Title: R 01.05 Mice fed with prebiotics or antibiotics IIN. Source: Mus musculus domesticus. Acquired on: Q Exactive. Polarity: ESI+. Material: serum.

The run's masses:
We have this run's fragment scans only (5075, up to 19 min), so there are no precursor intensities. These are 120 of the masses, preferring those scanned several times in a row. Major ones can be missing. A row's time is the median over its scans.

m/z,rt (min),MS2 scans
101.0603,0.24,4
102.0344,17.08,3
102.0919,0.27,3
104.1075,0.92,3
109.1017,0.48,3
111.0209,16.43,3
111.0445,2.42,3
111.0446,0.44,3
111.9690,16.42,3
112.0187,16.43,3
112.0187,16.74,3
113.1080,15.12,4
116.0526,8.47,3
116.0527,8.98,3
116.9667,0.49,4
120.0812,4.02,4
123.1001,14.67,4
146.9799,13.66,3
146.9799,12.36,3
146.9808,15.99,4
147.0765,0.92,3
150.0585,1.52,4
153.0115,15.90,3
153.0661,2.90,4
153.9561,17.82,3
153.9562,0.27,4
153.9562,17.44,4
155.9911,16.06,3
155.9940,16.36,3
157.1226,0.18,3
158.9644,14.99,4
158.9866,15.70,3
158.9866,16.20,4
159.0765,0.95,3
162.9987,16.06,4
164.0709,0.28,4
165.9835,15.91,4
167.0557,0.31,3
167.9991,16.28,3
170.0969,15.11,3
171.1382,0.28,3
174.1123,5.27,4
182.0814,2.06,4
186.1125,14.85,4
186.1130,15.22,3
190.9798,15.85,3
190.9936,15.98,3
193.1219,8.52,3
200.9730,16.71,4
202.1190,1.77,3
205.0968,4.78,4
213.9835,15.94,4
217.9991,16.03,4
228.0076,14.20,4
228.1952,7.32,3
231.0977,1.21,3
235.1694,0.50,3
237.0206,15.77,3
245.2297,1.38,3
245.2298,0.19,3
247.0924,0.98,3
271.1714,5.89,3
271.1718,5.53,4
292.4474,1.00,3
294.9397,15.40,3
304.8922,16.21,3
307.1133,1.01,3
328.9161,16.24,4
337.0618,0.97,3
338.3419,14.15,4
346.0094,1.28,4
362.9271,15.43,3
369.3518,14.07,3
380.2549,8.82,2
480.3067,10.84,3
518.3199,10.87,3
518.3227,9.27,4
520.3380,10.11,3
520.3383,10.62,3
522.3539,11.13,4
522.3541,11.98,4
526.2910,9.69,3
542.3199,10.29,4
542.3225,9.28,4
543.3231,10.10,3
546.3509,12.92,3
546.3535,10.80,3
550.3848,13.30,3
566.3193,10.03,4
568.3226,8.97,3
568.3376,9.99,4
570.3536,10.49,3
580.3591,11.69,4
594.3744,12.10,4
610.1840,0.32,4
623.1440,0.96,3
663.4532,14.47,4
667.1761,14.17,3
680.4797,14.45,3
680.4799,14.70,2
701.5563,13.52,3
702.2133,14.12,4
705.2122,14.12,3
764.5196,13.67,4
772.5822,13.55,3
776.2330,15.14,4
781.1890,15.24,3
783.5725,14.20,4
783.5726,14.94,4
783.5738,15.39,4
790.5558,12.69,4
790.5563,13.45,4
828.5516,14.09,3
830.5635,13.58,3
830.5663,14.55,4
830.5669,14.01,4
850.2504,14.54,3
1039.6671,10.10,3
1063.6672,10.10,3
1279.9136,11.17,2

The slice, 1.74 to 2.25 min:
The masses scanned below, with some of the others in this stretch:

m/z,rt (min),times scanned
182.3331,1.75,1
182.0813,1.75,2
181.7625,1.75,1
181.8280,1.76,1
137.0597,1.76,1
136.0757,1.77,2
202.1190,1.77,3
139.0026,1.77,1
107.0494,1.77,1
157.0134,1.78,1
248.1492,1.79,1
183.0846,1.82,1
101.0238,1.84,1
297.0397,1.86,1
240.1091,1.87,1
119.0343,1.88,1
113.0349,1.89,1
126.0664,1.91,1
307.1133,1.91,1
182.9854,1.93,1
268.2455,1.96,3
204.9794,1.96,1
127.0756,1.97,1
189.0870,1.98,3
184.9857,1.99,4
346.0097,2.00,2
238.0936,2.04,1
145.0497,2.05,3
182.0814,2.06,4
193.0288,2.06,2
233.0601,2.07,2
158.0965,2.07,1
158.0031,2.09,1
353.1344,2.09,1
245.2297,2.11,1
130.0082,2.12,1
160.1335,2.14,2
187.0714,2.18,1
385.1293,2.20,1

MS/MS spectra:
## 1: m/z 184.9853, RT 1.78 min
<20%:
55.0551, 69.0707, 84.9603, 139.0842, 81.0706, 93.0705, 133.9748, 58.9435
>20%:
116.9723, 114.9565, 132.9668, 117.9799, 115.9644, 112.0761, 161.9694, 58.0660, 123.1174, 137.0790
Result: Likely inorganic or metal-containing ion. This scan alone may not settle the call.

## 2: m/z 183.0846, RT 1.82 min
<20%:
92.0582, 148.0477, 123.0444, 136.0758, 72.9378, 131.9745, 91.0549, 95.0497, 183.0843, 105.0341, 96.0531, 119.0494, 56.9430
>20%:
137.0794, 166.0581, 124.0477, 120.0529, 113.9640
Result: Composition C9H12NO3+; not identified further. The selected precursor is its M+1 isotope peak.

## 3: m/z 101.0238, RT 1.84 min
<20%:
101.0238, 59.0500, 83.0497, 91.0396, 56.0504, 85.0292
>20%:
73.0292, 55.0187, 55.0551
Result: Composition C4H5O3+; not identified further.
Assigned peaks:
- 55.0187 C3H3O+
- 73.0292 C3H5O2+
- 101.0238 precursor

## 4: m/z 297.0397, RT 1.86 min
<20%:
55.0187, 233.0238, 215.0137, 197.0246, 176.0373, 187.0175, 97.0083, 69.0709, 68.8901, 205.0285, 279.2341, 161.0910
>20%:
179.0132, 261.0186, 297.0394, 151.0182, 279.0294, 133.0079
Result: Candidate ion formulas, none certain: C11H14NaO6S+ 0.13. Losses from the precursor: H2O to 279.0294, 2 H2O to 261.0186, CH2O2 + H2O to 233.0238. Fragments with one fitting formula: 69.0709 C5H9+, 55.0187 C3H3O+.

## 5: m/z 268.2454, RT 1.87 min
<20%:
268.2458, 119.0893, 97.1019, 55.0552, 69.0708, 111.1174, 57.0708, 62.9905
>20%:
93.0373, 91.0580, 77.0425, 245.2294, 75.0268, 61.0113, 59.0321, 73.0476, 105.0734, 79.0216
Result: Fragments with one fitting formula: 57.0708 C4H9+, 55.0552 C4H7+.

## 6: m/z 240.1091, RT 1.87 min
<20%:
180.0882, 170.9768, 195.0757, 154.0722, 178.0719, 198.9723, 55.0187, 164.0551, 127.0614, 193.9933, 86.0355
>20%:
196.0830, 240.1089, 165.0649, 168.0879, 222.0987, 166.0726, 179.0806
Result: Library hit: Dihydrobiopterin; C9H13N5O3; [M+H]+; CC(O)C(O)C1=Nc2c([nH]c(N)nc2=O)NC1. (Organoheterocyclic compounds / Pteridines and derivatives).
Assigned peaks:
- 127.0614 C4H7N4O+
- 154.0722 C5H8N5O+
- 165.0649 C6H7N5O+•
- 166.0726 C6H8N5O+
- 168.0879 C6H10N5O+
- 178.0719 C7H8N5O+
- 180.0882 C7H10N5O+
- 196.0830 C7H10N5O2+
- 222.0987 C9H12N5O2+
- 240.1089 precursor

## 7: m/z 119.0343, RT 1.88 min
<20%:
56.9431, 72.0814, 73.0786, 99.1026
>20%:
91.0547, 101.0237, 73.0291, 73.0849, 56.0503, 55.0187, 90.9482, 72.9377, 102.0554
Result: C4H7O4+; most likely C4H6O4 as [M+H]+. No structure assigned. Much of the strong signal is not assigned to this ion.

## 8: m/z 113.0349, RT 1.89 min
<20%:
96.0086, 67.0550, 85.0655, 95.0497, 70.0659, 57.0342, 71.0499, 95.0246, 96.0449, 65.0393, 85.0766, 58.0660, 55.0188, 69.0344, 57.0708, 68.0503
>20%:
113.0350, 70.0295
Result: Tentatively Uracil, O=c1cc[nH]c(=O)[nH]1 (C4H4N2O2, [M+H]+).
Assigned peaks:
- 57.0342 C3H5O+
- 70.0295 C3H4NO+
- 95.0246 C4H3N2O+
- 96.0086 C4H2NO2+
- 113.0350 precursor
Chance of each structure for C4H4N2O2 [M+H]+:
- 55% Uracil, O=c1cc[nH]c(=O)[nH]1
- 45% not listed

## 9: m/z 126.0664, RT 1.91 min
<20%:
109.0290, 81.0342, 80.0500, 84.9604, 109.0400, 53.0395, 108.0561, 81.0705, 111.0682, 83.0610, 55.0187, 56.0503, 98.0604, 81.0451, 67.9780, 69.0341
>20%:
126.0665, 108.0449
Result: C5H8N3O+; most likely C5H7N3O as [M+H]+. No structure assigned.

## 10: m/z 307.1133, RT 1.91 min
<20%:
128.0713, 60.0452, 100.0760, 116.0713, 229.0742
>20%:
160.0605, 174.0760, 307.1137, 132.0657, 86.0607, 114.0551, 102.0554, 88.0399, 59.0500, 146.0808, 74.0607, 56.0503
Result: C11H19N2O8+; most likely C11H18N2O8 as [M+H]+. No structure assigned.
Assigned peaks:
- 56.0503 C3H6N+
- 59.0500 C3H7O+
- 60.0452 C2H6NO+
- 74.0607 C3H8NO+
- 86.0607 C4H8NO+
- 88.0399 C3H6NO2+
- 100.0760 C5H10NO+
- 102.0554 C4H8NO2+
- 114.0551 C5H8NO2+
- 116.0713 C5H10NO2+
- 128.0713 C6H10NO2+
- 132.0657 C5H10NO3+
- 146.0808 C6H12NO3+
- 160.0605 C6H10NO4+
- 174.0760 C7H12NO4+
- 307.1137 precursor
Chance of each structure for C11H18N2O8 [M+H]+:
- 14% CC(C(=O)O)N(CCN(CC(=O)O)CC(=O)O)CC(=O)O
- 4% COC(=O)CN(CCN(CC(=O)O)CC(=O)O)CC(=O)O (in silico)
- 3% CC(CN(CC(=O)O)CC(=O)O)N(CC(=O)O)CC(=O)O
- 79% not listed

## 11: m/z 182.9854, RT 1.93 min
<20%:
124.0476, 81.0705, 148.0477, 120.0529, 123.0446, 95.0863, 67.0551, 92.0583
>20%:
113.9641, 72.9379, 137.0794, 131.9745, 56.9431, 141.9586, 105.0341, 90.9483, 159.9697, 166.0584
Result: Likely inorganic or metal-containing ion.

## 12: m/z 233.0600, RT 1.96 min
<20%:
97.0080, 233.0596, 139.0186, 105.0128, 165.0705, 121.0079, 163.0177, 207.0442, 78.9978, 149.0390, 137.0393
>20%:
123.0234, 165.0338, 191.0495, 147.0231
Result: Candidate ion formulas, none certain: C16H9O2+ 0.43; C11H14NaO2S+ 0.10. Losses from the precursor: C2H2O to 191.0495.

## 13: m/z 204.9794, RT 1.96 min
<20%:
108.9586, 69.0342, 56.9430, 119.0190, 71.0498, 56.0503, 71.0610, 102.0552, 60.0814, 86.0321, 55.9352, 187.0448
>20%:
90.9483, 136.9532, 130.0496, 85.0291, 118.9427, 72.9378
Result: Likely iron adduct ion: FeC5H9O5+.

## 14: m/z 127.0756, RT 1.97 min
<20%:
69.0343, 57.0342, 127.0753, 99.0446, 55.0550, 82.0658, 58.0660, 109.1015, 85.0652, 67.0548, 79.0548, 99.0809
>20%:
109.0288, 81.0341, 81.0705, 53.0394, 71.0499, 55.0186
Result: Composition C7H11O2+; not identified further.
Assigned peaks:
- 53.0394 C4H5+
- 55.0186 C3H3O+
- 55.0550 C4H7+
- 57.0342 C3H5O+
- 67.0548 C5H7+
- 69.0343 C4H5O+
- 71.0499 C4H7O+
- 79.0548 C6H7+
- 81.0341 C5H5O+
- 81.0705 C6H9+
- 85.0652 C5H9O+
- 99.0446 C5H7O2+
- 99.0809 C6H11O+
- 127.0753 precursor

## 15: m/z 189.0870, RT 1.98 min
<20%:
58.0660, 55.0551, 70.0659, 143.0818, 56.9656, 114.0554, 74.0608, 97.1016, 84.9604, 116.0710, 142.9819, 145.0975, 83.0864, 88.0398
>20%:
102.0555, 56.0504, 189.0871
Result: Composition C7H13N2O4+; not identified further. May be an in-source fragment.
Assigned peaks:
- 55.0551 C4H7+
- 56.0504 C3H6N+
- 58.0660 C3H8N+
- 70.0659 C4H8N+
- 102.0555 C4H8NO2+
- 143.0818 C6H11N2O2+
- 189.0871 precursor

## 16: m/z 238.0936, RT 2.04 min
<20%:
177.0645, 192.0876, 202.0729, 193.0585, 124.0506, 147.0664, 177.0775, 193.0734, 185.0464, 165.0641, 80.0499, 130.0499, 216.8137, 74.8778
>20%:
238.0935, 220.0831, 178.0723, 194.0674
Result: Putatively Biopterin (C9H11N5O3, [M+H]+): CC(O)C(O)c1cnc2[nH]c(N)nc(=O)c2n1. Class: Pteridines and derivatives.
Assigned peaks:
- 124.0506 C5H6N3O+
- 147.0664 C7H7N4+
- 177.0645 C7H7N5O+•
- 178.0723 C7H8N5O+
- 185.0464 C9H5N4O+
- 192.0876 C8H10N5O+
- 193.0585 C7H7N5O2+•
- 194.0674 C7H8N5O2+
- 202.0729 C9H8N5O+
- 220.0831 C9H10N5O2+
- 238.0935 precursor

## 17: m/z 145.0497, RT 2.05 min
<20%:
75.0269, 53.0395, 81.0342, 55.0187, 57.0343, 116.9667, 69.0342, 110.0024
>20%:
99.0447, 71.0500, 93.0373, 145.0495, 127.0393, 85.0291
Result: Composition C6H9O4+; not identified further.
Assigned peaks:
- 53.0395 C4H5+
- 55.0187 C3H3O+
- 57.0343 C3H5O+
- 69.0342 C4H5O+
- 71.0500 C4H7O+
- 81.0342 C5H5O+
- 85.0291 C4H5O2+
- 99.0447 C5H7O2+
- 127.0393 C6H7O3+
- 145.0495 precursor

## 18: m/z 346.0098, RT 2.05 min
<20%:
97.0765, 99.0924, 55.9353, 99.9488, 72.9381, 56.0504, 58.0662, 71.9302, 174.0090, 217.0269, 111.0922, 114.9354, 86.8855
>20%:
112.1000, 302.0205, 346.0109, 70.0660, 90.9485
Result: Likely iron adduct ion: FeC10H14N2O8+.

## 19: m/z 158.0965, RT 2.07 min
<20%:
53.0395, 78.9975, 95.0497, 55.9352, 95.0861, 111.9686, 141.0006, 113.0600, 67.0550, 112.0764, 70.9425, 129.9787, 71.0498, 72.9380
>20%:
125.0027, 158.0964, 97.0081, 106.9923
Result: Fragments with one fitting formula: 95.0861 C7H11+, 53.0395 C4H5+.

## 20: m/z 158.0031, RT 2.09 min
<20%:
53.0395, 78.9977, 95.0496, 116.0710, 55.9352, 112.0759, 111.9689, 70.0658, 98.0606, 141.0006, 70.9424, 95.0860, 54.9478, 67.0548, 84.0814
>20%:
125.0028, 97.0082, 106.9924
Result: Fragments with one fitting formula: 53.0395 C4H5+.

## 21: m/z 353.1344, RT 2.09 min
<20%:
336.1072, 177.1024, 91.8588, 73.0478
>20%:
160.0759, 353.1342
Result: [M+H]+ of C16H20N2O7; a weak lead is Serotonin glucuronide, NCCc1c[nH]c2ccc(OC3OC(C(=O)O)C(O)C(O)C3O)cc12 or something close to it.
Assigned peaks:
- 160.0759 C10H10NO+
- 177.1024 C10H13N2O+
- 336.1072 C16H18NO7+
- 353.1342 precursor
Chance of each structure for C16H20N2O7 [M+H]+:
- 11% Serotonin glucuronide, NCCc1c[nH]c2ccc(OC3OC(C(=O)O)C(O)C(O)C3O)cc12
- 89% not listed

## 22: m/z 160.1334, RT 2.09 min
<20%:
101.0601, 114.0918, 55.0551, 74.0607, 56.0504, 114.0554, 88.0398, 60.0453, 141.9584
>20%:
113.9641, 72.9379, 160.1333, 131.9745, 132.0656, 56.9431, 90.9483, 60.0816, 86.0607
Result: Tentative composition C8H18NO2+. This spectrum alone may not be enough to confirm it. Much of the strong signal is not assigned to this ion.

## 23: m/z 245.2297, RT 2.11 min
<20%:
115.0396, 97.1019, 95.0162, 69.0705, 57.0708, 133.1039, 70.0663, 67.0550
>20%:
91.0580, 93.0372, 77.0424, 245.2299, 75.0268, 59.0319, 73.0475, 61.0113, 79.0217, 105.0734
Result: Fragments with one fitting formula: 57.0708 C4H9+.

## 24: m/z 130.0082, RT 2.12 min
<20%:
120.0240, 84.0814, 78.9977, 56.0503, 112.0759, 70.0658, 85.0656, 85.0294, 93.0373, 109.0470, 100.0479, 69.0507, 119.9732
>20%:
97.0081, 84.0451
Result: Likely aluminium adduct ion: AlC3H5NO3+.

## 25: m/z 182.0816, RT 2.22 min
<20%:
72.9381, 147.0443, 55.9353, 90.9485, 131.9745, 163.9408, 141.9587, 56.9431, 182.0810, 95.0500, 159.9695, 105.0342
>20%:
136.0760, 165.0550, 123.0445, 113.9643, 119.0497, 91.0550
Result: Best structure, with high confidence: Tyrosine, NC(Cc1ccc(O)cc1)C(=O)O (C9H11NO3, [M+H]+). Class: Carboxylic acids and derivatives.
Assigned peaks:
- 91.0550 C7H7+ benzyl/tropylium
- 95.0500 C6H7O+
- 105.0342 C7H5O+
- 119.0497 C8H7O+
- 123.0445 C7H7O2+
- 136.0760 C8H10NO+ tyrosine immonium
- 147.0443 C9H7O2+
- 165.0550 C9H9O3+
- 182.0810 precursor
Chance of each structure for C9H11NO3 [M+H]+:
- 91% Tyrosine, NC(Cc1ccc(O)cc1)C(=O)O
- 9% not listed

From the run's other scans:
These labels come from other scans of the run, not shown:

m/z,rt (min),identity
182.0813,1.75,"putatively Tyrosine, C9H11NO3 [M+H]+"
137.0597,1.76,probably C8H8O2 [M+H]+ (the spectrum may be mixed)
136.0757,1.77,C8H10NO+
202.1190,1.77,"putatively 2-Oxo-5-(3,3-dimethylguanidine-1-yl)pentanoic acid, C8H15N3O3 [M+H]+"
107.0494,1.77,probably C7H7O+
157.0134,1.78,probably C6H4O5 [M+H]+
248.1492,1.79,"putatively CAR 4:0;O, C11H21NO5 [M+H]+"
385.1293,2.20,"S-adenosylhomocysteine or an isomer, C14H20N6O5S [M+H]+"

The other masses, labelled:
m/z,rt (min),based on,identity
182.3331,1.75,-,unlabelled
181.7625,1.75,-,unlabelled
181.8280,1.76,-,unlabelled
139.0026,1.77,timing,probably [M+H-H2O]+ of the molecule that gives 157.0134 (C6H4O5)
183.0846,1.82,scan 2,perhaps an isotope peak of C9H12NO3+
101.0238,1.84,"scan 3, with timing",probably [M+H-H2O]+ of the molecule that gives 119.0343 (C4H6O4)
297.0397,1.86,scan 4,unlabelled
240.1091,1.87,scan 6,"putatively Dihydrobiopterin, C9H13N5O3 [M+H]+"
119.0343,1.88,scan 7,probably C4H6O4 [M+H]+ (the spectrum may be mixed)
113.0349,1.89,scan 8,"tentatively Uracil, C4H4N2O2 [M+H]+"
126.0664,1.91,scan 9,probably C5H7N3O [M+H]+
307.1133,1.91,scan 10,probably C11H18N2O8 [M+H]+
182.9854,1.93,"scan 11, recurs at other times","probably an inorganic or metal-containing ion (perhaps background, or a peak's tail)"
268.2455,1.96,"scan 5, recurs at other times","unlabelled (perhaps background, or a peak's tail)"
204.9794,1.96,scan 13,probably an iron adduct ion
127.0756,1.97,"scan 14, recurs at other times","C7H11O2+ (perhaps background, or a peak's tail)"
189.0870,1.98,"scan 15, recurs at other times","C7H13N2O4+ (perhaps background, or a peak's tail)"
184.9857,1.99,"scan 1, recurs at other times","probably an inorganic or metal-containing ion (perhaps background, or a peak's tail)"
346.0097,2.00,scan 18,probably an iron adduct ion
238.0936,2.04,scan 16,"putatively Biopterin, C9H11N5O3 [M+H]+"
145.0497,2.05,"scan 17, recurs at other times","C6H9O4+ (perhaps background, or a peak's tail)"
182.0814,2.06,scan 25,"Tyrosine, C9H11NO3 [M+H]+"
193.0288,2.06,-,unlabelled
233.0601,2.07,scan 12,unlabelled
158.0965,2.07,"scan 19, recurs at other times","unlabelled (perhaps background, or a peak's tail)"
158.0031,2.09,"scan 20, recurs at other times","unlabelled (perhaps background, or a peak's tail)"
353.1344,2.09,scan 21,"tentatively Serotonin glucuronide or an isomer, C16H20N2O7 [M+H]+"
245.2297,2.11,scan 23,unlabelled
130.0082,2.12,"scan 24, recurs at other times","probably an aluminium adduct ion (perhaps background, or a peak's tail)"
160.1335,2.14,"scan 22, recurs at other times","tentatively C8H18NO2+ (the spectrum may be mixed) (perhaps background, or a peak's tail)"
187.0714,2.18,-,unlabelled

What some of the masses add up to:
- At 1.78 min, 2 masses probably come from one molecule, C6H4O5: 157.0134 [M+H]+ and 139.0026 [M+H-H2O]+.
- At 1.88 min, 2 masses probably come from one molecule, C4H6O4: 119.0343 [M+H]+ and 101.0238 [M+H-H2O]+.